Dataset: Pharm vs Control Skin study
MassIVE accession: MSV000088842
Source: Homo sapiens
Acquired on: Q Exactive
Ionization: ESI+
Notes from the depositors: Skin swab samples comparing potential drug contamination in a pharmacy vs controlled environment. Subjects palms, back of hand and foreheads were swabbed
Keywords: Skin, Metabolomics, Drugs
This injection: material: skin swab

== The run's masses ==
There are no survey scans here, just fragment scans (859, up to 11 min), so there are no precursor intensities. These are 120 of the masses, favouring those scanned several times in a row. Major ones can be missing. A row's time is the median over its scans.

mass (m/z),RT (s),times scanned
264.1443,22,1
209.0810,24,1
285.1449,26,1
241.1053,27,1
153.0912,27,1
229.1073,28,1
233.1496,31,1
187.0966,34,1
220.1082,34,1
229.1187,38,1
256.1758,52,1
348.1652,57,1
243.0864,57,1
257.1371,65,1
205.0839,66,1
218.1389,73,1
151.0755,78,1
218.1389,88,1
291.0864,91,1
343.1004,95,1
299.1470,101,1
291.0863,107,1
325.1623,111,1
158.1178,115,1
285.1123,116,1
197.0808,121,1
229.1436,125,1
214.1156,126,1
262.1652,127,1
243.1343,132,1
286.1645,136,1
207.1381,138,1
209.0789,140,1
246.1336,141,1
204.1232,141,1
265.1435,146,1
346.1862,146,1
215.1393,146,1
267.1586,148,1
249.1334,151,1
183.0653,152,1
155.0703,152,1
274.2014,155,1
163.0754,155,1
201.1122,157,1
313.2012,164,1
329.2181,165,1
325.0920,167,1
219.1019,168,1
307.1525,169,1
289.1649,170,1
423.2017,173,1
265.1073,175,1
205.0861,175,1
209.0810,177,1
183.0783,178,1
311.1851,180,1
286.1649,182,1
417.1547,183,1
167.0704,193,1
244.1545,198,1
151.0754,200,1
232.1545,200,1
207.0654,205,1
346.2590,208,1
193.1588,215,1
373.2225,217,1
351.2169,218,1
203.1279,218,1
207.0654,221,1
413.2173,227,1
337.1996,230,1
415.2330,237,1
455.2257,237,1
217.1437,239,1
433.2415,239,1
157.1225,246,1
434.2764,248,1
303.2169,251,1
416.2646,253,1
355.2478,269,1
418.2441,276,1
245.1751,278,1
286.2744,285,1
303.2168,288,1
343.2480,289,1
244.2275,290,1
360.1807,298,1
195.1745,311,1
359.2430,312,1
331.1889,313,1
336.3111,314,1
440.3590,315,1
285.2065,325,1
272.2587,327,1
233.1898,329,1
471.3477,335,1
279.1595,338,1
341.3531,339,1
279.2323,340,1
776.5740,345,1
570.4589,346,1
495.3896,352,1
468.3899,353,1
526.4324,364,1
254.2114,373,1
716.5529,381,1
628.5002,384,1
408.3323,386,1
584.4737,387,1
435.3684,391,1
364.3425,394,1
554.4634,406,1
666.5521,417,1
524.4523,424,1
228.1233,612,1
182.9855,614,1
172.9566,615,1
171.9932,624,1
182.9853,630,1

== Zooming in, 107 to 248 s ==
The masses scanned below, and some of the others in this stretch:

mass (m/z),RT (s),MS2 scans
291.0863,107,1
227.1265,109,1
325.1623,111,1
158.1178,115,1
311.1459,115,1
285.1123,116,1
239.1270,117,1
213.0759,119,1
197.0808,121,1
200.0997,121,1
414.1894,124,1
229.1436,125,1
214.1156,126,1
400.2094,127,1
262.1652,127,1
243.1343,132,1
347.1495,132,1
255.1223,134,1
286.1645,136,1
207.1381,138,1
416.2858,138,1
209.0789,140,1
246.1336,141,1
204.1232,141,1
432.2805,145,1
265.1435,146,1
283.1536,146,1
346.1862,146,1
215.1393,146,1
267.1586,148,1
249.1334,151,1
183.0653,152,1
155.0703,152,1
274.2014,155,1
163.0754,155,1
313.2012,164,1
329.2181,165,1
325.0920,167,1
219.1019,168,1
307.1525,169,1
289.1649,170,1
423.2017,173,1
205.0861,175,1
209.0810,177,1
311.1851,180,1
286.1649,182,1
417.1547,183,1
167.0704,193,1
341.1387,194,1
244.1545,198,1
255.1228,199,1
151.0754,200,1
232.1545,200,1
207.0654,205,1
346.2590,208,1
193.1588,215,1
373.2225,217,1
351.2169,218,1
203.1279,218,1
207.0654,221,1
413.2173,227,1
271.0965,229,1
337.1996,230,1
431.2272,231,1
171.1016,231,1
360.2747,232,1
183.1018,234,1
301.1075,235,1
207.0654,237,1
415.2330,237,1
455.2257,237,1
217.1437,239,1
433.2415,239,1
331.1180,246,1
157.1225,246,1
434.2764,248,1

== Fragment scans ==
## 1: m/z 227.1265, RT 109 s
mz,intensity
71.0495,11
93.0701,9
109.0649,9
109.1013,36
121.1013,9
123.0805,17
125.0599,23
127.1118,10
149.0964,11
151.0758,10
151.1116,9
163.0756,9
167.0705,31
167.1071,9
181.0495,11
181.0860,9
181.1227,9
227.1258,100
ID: Low-mass fragments fit 167.1071 C10H15O2+, 167.0705 C9H11O3+, 151.1116 C10H15O+, 151.0758 C9H11O2+, 149.0964 C10H13O+, 127.1118 C8H15O+, 125.0599 C7H9O2+, 123.0805 C8H11O+, 121.1013 C9H13+, 109.1013 C8H13+, 109.0649 C7H9O+, 93.0701 C7H9+, 71.0495 C4H7O+. Formula: undetermined. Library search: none.

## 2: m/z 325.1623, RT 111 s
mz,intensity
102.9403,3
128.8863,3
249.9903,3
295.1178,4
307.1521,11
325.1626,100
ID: The ion is C15H26NaO6+. This scan alone may not settle the call.

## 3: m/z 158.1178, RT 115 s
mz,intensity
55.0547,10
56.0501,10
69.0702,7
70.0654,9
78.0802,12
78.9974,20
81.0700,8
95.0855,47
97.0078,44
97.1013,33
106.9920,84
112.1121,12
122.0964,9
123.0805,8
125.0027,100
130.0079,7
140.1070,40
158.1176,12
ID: The ion is C8H16NO2+. Some main peaks are unassigned, so the spectrum may be mixed.

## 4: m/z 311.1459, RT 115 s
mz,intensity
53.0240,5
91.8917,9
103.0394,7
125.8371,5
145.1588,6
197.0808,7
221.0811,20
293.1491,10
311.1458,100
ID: Low-mass fragments fit 145.1588 C9H21O+, 103.0394 C4H7O3+. Formula: undetermined. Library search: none.

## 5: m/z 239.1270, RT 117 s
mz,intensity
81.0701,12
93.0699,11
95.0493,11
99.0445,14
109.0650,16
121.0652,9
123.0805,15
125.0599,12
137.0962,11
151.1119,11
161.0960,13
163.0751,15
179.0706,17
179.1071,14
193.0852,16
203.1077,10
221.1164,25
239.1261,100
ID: Losses from the precursor: H2O to 221.1164, C2H6O to 193.0852, C6H10O4 to 93.0699. Low-mass fragments fit 161.0960 C11H13O+, 151.1119 C10H15O+, 137.0962 C9H13O+, 125.0599 C7H9O2+, 123.0805 C8H11O+, 121.0652 C8H9O+, 109.0650 C7H9O+, 99.0445 C5H7O2+, 95.0493 C6H7O+, 93.0699 C7H9+, 81.0701 C6H9+. Formula: undetermined. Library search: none.

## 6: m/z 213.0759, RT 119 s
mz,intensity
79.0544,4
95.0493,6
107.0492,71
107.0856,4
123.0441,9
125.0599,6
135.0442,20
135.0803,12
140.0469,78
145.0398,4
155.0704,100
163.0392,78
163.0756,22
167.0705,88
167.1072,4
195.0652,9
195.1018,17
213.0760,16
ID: Tentatively Danielone, COc1cc(C(=O)CO)cc(OC)c1O (C10H12O5, [M+H]+).
Fragment ions: m/z 79.0544 C6H7+ | m/z 95.0493 C6H7O+ | m/z 107.0492 C7H7O+ | m/z 107.0856 C8H11+ | m/z 123.0441 C7H7O2+ (loss of C3H6O3) | m/z 125.0599 C7H9O2+ (loss of C3H4O3) | m/z 135.0442 C8H7O2+ (loss of C2H6O3) | m/z 135.0803 C9H11O+ (loss of CH2O4) | m/z 140.0469 C7H8O3+• | m/z 155.0704 C8H11O3+ (loss of C2H2O2) | m/z 163.0392 C9H7O3+ | m/z 167.0705 C9H11O3+ (loss of CH2O2) | m/z 195.0652 C10H11O4+ (loss of H2O) | m/z 213.0760 C10H13O5+ (precursor)
Chance of each structure for C10H12O5 [M+H]+: 0.67 Danielone, COc1cc(C(=O)CO)cc(OC)c1O | 0.33 other

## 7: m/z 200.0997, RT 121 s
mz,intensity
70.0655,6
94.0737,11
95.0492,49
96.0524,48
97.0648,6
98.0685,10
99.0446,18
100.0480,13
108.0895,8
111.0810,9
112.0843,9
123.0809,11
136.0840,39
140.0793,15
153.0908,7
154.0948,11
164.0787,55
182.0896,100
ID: Tentative composition C10H15O4+. What was isolated is the M+1 isotope of that ion.

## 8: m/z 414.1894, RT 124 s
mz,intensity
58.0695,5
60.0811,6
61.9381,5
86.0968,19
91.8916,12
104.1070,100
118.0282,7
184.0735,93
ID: Tentatively the lipid LPC 8:1;O2 (C16H32NO9P, [M+H]+).
Fragment ions: m/z 60.0811 C3H10N+ | m/z 86.0968 C5H12N+ | m/z 104.1070 C5H14NO+ | m/z 118.0282 C7H4NO+ | m/z 184.0735 C5H15NO4P+

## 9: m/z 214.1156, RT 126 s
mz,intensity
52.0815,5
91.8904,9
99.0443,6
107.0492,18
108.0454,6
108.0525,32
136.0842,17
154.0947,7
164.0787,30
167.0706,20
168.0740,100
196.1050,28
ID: The ion is C11H17O4+. What was isolated is the M+1 isotope of that ion.

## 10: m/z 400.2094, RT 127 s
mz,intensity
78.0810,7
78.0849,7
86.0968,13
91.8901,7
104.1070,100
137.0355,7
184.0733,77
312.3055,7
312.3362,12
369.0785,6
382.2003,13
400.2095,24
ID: Tentatively the lipid LPC 8:0;O (C16H34NO8P, [M+H]+).
Fragment ions: m/z 86.0968 C5H12N+ | m/z 104.1070 C5H14NO+ | m/z 137.0355 C4H10O3P+ | m/z 184.0733 C5H15NO4P+ | m/z 382.2003 C16H33NO7P+ (loss of H2O) | m/z 400.2095 C16H35NO8P+ (precursor)

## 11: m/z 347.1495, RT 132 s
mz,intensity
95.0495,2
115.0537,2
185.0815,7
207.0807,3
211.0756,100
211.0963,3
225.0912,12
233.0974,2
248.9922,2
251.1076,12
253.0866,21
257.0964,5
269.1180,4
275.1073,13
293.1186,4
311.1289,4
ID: [M+H]+ of C19H22O6; a weak lead is Oc1ccc2cc1-c1cc(ccc1O)CC(O)C(O)CC(O)C(O)C2 or something close to it.
Fragment ions: m/z 185.0815 C9H13O4+ | m/z 211.0756 C14H11O2+ | m/z 225.0912 C15H13O2+ | m/z 251.1076 C17H15O2+ | m/z 253.0866 C16H13O3+ | m/z 257.0964 C19H13O+ | m/z 269.1180 C17H17O3+ (loss of C2H6O3) | m/z 275.1073 C19H15O2+ | m/z 311.1289 C19H19O4+ (loss of 2 H2O)
Chance of each structure for C19H22O6 [M+H]+: 0.35 Oc1ccc2cc1-c1cc(ccc1O)CC(O)C(O)CC(O)C(O)C2 | 0.11 Oc1ccc2cc1-c1cc(ccc1O)CC(O)C(O)C(O)CC(O)C2 | 0.54 other

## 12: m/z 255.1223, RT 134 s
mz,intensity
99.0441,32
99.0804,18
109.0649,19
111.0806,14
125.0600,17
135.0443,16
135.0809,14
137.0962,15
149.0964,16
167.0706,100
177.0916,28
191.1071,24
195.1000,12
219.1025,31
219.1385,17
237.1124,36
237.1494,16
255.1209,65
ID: Losses from the precursor: H2O to 237.1124, C2H4O2 to 195.1000, CH2O2 + H2O to 191.1071, C6H10O4 to 109.0649. Formula candidates: C13H19O5+ 0.89. Top candidate: [M+H]+ of C13H18O5. Assuming C13H19O5+: assigned ions: 237.1124 C13H17O4+, 219.1025 C13H15O3+, 191.1071 C12H15O2+, 177.0916 C11H13O2+, 167.0706 C9H11O3+, 149.0964 C10H13O+, 137.0962 C9H13O+, 135.0809 C9H11O+, 135.0443 C8H7O2+, 125.0600 C7H9O2+, 111.0806 C7H11O+, 109.0649 C7H9O+, 99.0804 C6H11O+, 99.0441 C5H7O2+. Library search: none.

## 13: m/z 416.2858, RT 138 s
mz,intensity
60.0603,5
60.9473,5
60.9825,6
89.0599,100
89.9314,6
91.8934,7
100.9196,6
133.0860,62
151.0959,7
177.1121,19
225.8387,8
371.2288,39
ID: Likely formula C18H38O9 ([M+NH4]+, ion C18H42NO9+). Likely class: Organooxygen compounds.
Fragment ions: m/z 89.0599 C4H9O2+ | m/z 133.0860 C6H13O3+ | m/z 151.0959 C6H15O4+ | m/z 177.1121 C8H17O4+ | m/z 371.2288 C16H35O9+ (loss of C2H7N)
Chance of each structure for C18H38O9 [M+NH4]+: 0.41 3,6,9,12,15,18,21,24-octaoxahexacosan-1-ol, CCOCCOCCOCCOCCOCCOCCOCCOCCO | 0.59 other

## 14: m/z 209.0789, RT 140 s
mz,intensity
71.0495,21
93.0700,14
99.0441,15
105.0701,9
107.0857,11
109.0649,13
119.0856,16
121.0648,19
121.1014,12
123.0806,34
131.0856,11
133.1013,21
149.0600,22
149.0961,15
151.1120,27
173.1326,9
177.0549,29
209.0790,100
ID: Likely formula C9H14O4 ([M+Na]+, ion C9H14NaO4+). This ion alone may not settle the call.
Fragment ions: m/z 71.0495 C4H7O+ | m/z 93.0700 C7H9+ | m/z 99.0441 C5H7O2+ | m/z 105.0701 C8H9+ | m/z 107.0857 C8H11+ | m/z 109.0649 C7H9O+ | m/z 121.0648 C8H9O+ | m/z 123.0806 C8H11O+ (loss of CH3NaO3) | m/z 149.0600 C9H9O2+ | m/z 209.0790 C9H14NaO4+ (precursor)

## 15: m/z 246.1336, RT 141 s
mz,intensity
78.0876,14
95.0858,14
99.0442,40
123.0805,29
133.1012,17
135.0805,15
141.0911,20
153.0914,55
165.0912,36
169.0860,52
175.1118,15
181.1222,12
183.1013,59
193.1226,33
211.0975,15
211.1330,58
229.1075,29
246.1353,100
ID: Likely formula C11H16O5 ([M+NH4]+, ion C11H20NO5+).
Fragment ions: m/z 95.0858 C7H11+ | m/z 99.0442 C5H7O2+ | m/z 123.0805 C8H11O+ | m/z 133.1012 C10H13+ | m/z 135.0805 C9H11O+ | m/z 141.0911 C8H13O2+ | m/z 153.0914 C9H13O2+ (loss of C2H7NO3) | m/z 165.0912 C10H13O2+ | m/z 169.0860 C9H13O3+ (loss of C2H7NO2) | m/z 183.1013 C10H15O3+ (loss of CH5NO2) | m/z 211.0975 C11H15O4+ (loss of H2O + NH3) | m/z 229.1075 C11H17O5+ (loss of NH3) | m/z 246.1353 C11H20NO5+ (precursor)

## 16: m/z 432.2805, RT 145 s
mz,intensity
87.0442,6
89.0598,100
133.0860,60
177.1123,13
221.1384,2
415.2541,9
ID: Likely Nonaethylene glycol, OCCOCCOCCOCCOCCOCCOCCOCCOCCO (C18H38O10, [M+NH4]+). Likely class: Organooxygen compounds.
Fragment ions: m/z 87.0442 C4H7O2+ | m/z 89.0598 C4H9O2+ (*CCOCCO) | m/z 133.0860 C6H13O3+ (*CCOCCOCCO) | m/z 177.1123 C8H17O4+ (*CCOCCOCCOCCO) | m/z 415.2541 C18H39O10+ (loss of NH3)
Chance of each structure for C18H38O10 [M+NH4]+: 0.88 Nonaethylene glycol, OCCOCCOCCOCCOCCOCCOCCOCCOCCO | 0.12 other

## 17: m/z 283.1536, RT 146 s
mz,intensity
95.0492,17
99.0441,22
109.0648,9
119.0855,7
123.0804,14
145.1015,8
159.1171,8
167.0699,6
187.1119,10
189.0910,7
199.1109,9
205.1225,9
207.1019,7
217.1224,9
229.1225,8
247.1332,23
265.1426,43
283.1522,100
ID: Losses from the precursor: H2O to 265.1426, 2 H2O to 247.1332, 3 H2O to 229.1225. Low-mass fragments fit 159.1171 C12H15+, 145.1015 C11H13+, 123.0804 C8H11O+, 119.0855 C9H11+, 109.0648 C7H9O+, 99.0441 C5H7O2+, 95.0492 C6H7O+. Formula: undetermined. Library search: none.

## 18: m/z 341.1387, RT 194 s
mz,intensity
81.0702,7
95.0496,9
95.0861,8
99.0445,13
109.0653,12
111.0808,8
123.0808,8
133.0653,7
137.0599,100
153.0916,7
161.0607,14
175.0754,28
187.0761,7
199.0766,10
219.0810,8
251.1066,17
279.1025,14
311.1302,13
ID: The ion is C20H21O5+.
Fragment ions: m/z 81.0702 C6H9+ | m/z 95.0496 C6H7O+ | m/z 95.0861 C7H11+ | m/z 99.0445 C5H7O2+ | m/z 109.0653 C7H9O+ | m/z 111.0808 C7H11O+ | m/z 123.0808 C8H11O+ | m/z 133.0653 C9H9O+ | m/z 137.0599 C8H9O2+ | m/z 153.0916 C9H13O2+ | m/z 161.0607 C10H9O2+ | m/z 175.0754 C11H11O2+ | m/z 187.0761 C12H11O2+ | m/z 199.0766 C13H11O2+ | m/z 219.0810 C16H11O+ | m/z 251.1066 C17H15O2+ (loss of C3H6O3) | m/z 279.1025 C18H15O3+ (loss of C2H6O2)

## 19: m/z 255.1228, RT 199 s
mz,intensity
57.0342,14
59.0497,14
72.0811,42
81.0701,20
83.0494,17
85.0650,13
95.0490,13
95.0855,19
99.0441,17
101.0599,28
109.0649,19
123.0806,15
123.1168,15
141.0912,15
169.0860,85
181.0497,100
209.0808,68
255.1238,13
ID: Likely formula C13H18O5 ([M+H]+, ion C13H19O5+).
Fragment ions: m/z 57.0342 C3H5O+ | m/z 59.0497 C3H7O+ | m/z 81.0701 C6H9+ | m/z 83.0494 C5H7O+ | m/z 85.0650 C5H9O+ | m/z 95.0490 C6H7O+ | m/z 95.0855 C7H11+ | m/z 99.0441 C5H7O2+ | m/z 101.0599 C5H9O2+ | m/z 109.0649 C7H9O+ | m/z 123.0806 C8H11O+ | m/z 123.1168 C9H15+ | m/z 141.0912 C8H13O2+ | m/z 169.0860 C9H13O3+ (loss of C4H6O2) | m/z 181.0497 C9H9O4+ (loss of C4H10O) | m/z 209.0808 C11H13O4+ (loss of C2H6O) | m/z 255.1238 C13H19O5+ (precursor)

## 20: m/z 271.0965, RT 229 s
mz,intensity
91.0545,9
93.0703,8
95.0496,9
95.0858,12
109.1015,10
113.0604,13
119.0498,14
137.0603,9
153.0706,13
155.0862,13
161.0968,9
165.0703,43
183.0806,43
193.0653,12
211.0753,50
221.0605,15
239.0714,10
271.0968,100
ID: Likely formula C16H14O4 ([M+H]+, ion C16H15O4+). Likely class: Stilbenes.
Fragment ions: m/z 91.0545 C7H7+ | m/z 93.0703 C7H9+ | m/z 95.0496 C6H7O+ | m/z 113.0604 C6H9O2+ | m/z 119.0498 C8H7O+ | m/z 137.0603 C8H9O2+ | m/z 153.0706 C12H9+ | m/z 155.0862 C12H11+ | m/z 165.0703 C13H9+ | m/z 183.0806 C13H11O+ (loss of C3H4O3) | m/z 193.0653 C14H9O+ (loss of C2H6O3) | m/z 211.0753 C14H11O2+ (loss of C2H4O2) | m/z 221.0605 C15H9O2+ | m/z 239.0714 C15H11O3+ (loss of CH4O) | m/z 271.0968 C16H15O4+ (precursor)
Chance of each structure for C16H14O4 [M+H]+: 0.12 COc1cc(C=Cc2ccc(O)c(C=O)c2)ccc1O | 0.05 COc1cc(C=Cc2ccc(O)cc2)cc(C=O)c1O (in silico) | 0.83 other

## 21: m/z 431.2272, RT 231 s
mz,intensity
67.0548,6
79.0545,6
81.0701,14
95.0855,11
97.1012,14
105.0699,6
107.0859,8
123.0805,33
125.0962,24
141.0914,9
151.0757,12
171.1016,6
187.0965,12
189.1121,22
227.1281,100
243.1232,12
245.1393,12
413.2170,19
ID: Tentative composition C21H35O9+.
Fragment ions: m/z 67.0548 C5H7+ | m/z 79.0545 C6H7+ | m/z 81.0701 C6H9+ | m/z 95.0855 C7H11+ | m/z 97.1012 C7H13+ | m/z 105.0699 C8H9+ | m/z 107.0859 C8H11+ | m/z 123.0805 C8H11O+ | m/z 125.0962 C8H13O+ | m/z 141.0914 C8H13O2+ | m/z 151.0757 C9H11O2+ | m/z 171.1016 C9H15O3+ | m/z 187.0965 C9H15O4+ | m/z 189.1121 C9H17O4+ | m/z 227.1281 C12H19O4+ | m/z 243.1232 C12H19O5+ | m/z 245.1393 C12H21O5+ | m/z 413.2170 C21H33O8+ (loss of H2O)

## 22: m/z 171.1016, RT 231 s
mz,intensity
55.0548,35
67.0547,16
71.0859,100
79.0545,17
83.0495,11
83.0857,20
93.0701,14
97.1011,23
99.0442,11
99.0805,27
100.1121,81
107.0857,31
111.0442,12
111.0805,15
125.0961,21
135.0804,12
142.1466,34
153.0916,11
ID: The ion is C9H15O3+.
Fragment ions: m/z 55.0548 C4H7+ | m/z 67.0547 C5H7+ | m/z 71.0859 C5H11+ | m/z 79.0545 C6H7+ (loss of C3H8O3) | m/z 83.0495 C5H7O+ (loss of C4H8O2) | m/z 83.0857 C6H11+ (loss of C3H4O3) | m/z 93.0701 C7H9+ (loss of C2H6O3) | m/z 97.1011 C7H13+ (loss of C2H2O3) | m/z 99.0442 C5H7O2+ (loss of C4H8O) | m/z 99.0805 C6H11O+ (loss of C3H4O2) | m/z 107.0857 C8H11+ (loss of CH2O2 + H2O) | m/z 111.0442 C6H7O2+ (loss of C3H8O) | m/z 111.0805 C7H11O+ (loss of C2H4O2) | m/z 125.0961 C8H13O+ (loss of CH2O2) | m/z 135.0804 C9H11O+ (loss of 2 H2O) | m/z 153.0916 C9H13O2+ (loss of H2O)

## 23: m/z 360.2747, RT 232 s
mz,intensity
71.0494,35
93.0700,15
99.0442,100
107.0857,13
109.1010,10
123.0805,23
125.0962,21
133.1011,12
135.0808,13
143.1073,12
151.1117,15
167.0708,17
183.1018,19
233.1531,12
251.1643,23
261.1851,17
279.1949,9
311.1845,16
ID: Tentative composition C19H38NO5+.
Fragment ions: m/z 71.0494 C4H7O+ | m/z 93.0700 C7H9+ | m/z 99.0442 C5H7O2+ | m/z 107.0857 C8H11+ | m/z 109.1010 C8H13+ | m/z 123.0805 C8H11O+ | m/z 125.0962 C8H13O+ | m/z 133.1011 C10H13+ | m/z 135.0808 C9H11O+ | m/z 143.1073 C8H15O2+ | m/z 151.1117 C10H15O+ | m/z 167.0708 C9H11O3+ | m/z 183.1018 C10H15O3+ | m/z 261.1851 C17H25O2+ | m/z 279.1949 C17H27O3+

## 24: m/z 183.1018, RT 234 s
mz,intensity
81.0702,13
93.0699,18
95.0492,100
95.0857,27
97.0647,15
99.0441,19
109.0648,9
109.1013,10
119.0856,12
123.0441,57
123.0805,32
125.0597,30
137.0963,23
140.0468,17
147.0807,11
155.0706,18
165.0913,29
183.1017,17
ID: The ion is C10H15O3+.
Fragment ions: m/z 81.0702 C6H9+ | m/z 93.0699 C7H9+ (loss of C3H6O3) | m/z 95.0492 C6H7O+ (loss of C4H8O2) | m/z 95.0857 C7H11+ (loss of C3H4O3) | m/z 97.0647 C6H9O+ (loss of C4H6O2) | m/z 99.0441 C5H7O2+ (loss of C5H8O) | m/z 109.0648 C7H9O+ (loss of C3H6O2) | m/z 109.1013 C8H13+ (loss of C2H2O3) | m/z 119.0856 C9H11+ (loss of CH2O2 + H2O) | m/z 123.0441 C7H7O2+ (loss of C3H8O) | m/z 123.0805 C8H11O+ (loss of C2H4O2) | m/z 125.0597 C7H9O2+ (loss of C3H6O) | m/z 137.0963 C9H13O+ (loss of CH2O2) | m/z 140.0468 C7H8O3+• | m/z 147.0807 C10H11O+ (loss of 2 H2O) | m/z 155.0706 C8H11O3+ (loss of C2H4) | m/z 165.0913 C10H13O2+ (loss of H2O) | m/z 183.1017 C10H15O3+ (precursor)

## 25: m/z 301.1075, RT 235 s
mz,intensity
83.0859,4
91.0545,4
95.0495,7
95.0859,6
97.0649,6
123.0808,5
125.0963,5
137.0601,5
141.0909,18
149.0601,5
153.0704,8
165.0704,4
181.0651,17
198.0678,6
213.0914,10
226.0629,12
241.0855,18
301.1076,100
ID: Likely formula C17H16O5 ([M+H]+, ion C17H17O5+).
Fragment ions: m/z 83.0859 C6H11+ | m/z 91.0545 C7H7+ | m/z 95.0495 C6H7O+ | m/z 95.0859 C7H11+ | m/z 97.0649 C6H9O+ | m/z 123.0808 C8H11O+ | m/z 137.0601 C8H9O2+ | m/z 149.0601 C9H9O2+ | m/z 153.0704 C12H9+ | m/z 165.0704 C13H9+ | m/z 181.0651 C13H9O+ | m/z 198.0678 C13H10O2+• | m/z 213.0914 C14H13O2+ (loss of C3H4O3) | m/z 226.0629 C14H10O3+• | m/z 241.0855 C15H13O3+ (loss of C2H4O2) | m/z 301.1076 C17H17O5+ (precursor)
Chance of each structure for C17H16O5 [M+H]+: 0.12 COc1cc(C=Cc2cc(C=O)c(O)c(OC)c2)ccc1O | 0.05 COc1cc(C=Cc2cc(C=O)cc(OC)c2O)ccc1O (in silico) | 0.83 other

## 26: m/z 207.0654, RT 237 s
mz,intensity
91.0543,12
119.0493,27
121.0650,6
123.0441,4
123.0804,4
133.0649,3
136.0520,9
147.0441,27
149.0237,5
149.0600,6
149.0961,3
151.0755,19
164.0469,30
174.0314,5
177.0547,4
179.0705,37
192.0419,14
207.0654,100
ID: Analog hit: 3,4-Dimethoxycinnamic acid | COc1ccc(C=CC(=O)O)cc1OC | [M+H-H2O]+ | delta +15.9949 | +O. (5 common, 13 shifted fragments) That gives C11H11O4+. The formula is firmer than the structure.
Fragment ions: m/z 91.0543 C7H7+ | m/z 119.0493 C8H7O+ (loss of C3H4O3) | m/z 121.0650 C8H9O+ (loss of C3H2O3) | m/z 123.0441 C7H7O2+ (loss of C4H4O2) | m/z 133.0649 C9H9O+ (loss of C2H2O3) | m/z 136.0520 C8H8O2+• | m/z 147.0441 C9H7O2+ (loss of C2H4O2) | m/z 149.0237 C8H5O3+ (loss of C3H6O) | m/z 149.0600 C9H9O2+ (loss of C2H2O2) | m/z 151.0755 C9H11O2+ (loss of C2O2) | m/z 164.0469 C9H8O3+• | m/z 177.0547 C10H9O3+ (loss of CH2O) | m/z 179.0705 C10H11O3+ (loss of CO) | m/z 192.0419 C10H8O4+• | m/z 207.0654 C11H11O4+ (precursor)

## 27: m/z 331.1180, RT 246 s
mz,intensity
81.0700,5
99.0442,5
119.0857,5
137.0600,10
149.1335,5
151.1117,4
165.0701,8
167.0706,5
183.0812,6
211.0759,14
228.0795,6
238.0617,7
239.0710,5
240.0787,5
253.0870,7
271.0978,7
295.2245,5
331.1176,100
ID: Tentative composition C18H19O6+.
Fragment ions: m/z 81.0700 C6H9+ | m/z 99.0442 C5H7O2+ | m/z 119.0857 C9H11+ | m/z 137.0600 C8H9O2+ | m/z 151.1117 C10H15O+ | m/z 165.0701 C13H9+ | m/z 167.0706 C9H11O3+ | m/z 183.0812 C13H11O+ | m/z 211.0759 C14H11O2+ | m/z 239.0710 C15H11O3+ (loss of C3H8O3) | m/z 240.0787 C15H12O3+• | m/z 253.0870 C16H13O3+ (loss of C2H6O3) | m/z 271.0978 C16H15O4+ (loss of C2H4O2) | m/z 331.1176 C18H19O6+ (precursor)
Chance of each structure for C18H18O6 [M+H]+: 0.07 COC(=O)Cc1ccc(O)c(-c2cc(CC(=O)OC)ccc2O)c1 | 0.05 COC(=O)Cc1ccc(O)c(-c2cc(CC(=O)CO)ccc2O)c1 | 0.05 COc1c2c(c(C=O)c3c(COC(C)=O)coc13)C(C)C(O)C=C2 | 0.83 other

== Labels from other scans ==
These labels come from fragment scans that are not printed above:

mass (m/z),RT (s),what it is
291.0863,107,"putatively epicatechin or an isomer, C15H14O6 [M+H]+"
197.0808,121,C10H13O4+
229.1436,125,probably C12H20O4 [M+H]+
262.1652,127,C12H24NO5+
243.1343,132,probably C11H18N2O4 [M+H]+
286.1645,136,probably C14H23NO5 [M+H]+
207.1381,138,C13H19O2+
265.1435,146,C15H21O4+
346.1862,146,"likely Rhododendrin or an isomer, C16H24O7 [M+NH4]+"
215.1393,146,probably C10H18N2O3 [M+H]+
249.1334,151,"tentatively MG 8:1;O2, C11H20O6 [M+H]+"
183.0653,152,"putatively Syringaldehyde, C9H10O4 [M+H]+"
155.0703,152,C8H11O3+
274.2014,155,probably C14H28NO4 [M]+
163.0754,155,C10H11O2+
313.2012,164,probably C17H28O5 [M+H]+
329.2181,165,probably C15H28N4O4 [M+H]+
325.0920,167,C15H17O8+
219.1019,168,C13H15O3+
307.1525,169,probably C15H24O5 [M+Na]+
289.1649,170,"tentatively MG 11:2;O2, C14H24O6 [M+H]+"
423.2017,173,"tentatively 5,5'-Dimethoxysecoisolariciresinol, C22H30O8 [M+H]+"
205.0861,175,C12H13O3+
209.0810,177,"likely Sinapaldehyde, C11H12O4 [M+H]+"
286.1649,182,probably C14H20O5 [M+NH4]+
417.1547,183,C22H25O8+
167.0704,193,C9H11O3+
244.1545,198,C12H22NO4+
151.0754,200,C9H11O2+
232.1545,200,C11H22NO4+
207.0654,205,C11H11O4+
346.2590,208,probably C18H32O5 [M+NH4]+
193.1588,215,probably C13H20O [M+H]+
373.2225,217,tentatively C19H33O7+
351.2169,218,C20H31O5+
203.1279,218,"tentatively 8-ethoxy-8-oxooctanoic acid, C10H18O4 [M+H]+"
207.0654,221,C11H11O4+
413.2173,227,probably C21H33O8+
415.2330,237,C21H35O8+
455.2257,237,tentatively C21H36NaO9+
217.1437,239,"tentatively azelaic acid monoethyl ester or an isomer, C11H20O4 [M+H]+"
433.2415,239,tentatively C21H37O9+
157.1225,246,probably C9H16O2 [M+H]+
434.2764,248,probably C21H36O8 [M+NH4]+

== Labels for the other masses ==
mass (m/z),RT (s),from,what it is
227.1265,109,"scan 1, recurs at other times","unlabelled (perhaps background, or a peak's tail)"
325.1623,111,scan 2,probably C15H26NaO6+
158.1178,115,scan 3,probably C8H16NO2+ (the spectrum may be mixed)
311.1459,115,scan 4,unlabelled
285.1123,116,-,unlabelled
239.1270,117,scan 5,unlabelled
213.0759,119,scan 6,"tentatively Danielone, C10H12O5 [M+H]+"
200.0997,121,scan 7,perhaps an isotope peak of C10H15O4+
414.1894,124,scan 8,"tentatively LPC 8:1;O2, C16H32NO9P [M+H]+"
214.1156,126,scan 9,perhaps an isotope peak of C11H17O4+
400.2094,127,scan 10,"tentatively LPC 8:0;O, C16H34NO8P [M+H]+"
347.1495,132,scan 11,"tentatively Oc1ccc2cc1-c1cc(ccc1O)CC(O)C(O)CC(O)C(O)C2 or an isomer, C19H22O6 [M+H]+"
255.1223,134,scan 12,unlabelled
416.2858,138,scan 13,probably C18H38O9 [M+NH4]+
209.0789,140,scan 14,probably C9H14O4 [M+Na]+
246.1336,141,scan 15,probably C11H16O5 [M+NH4]+
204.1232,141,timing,probably [M+NH4]+ of the molecule that gives 209.0789 (C9H14O4)
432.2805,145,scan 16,"likely Nonaethylene glycol, C18H38O10 [M+NH4]+, usually a lab contaminant"
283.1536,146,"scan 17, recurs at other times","unlabelled (perhaps background, or a peak's tail)"
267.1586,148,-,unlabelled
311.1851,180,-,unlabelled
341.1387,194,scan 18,C20H21O5+
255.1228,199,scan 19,probably C13H18O5 [M+H]+
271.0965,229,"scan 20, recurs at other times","probably C16H14O4 [M+H]+ (perhaps background, or a peak's tail)"
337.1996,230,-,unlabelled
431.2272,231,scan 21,tentatively C21H35O9+
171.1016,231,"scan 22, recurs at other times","C9H15O3+ (perhaps background, or a peak's tail)"
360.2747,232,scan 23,tentatively C19H38NO5+
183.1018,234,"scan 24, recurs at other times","C10H15O3+ (perhaps background, or a peak's tail)"
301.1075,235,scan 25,probably C17H16O5 [M+H]+
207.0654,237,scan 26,C11H11O4+
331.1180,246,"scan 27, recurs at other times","tentatively C18H19O6+ (perhaps background, or a peak's tail)"

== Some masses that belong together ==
- At 140 s, 2 masses probably come from one molecule, C9H14O4: 209.0789 [M+Na]+ and 204.1232 [M+NH4]+.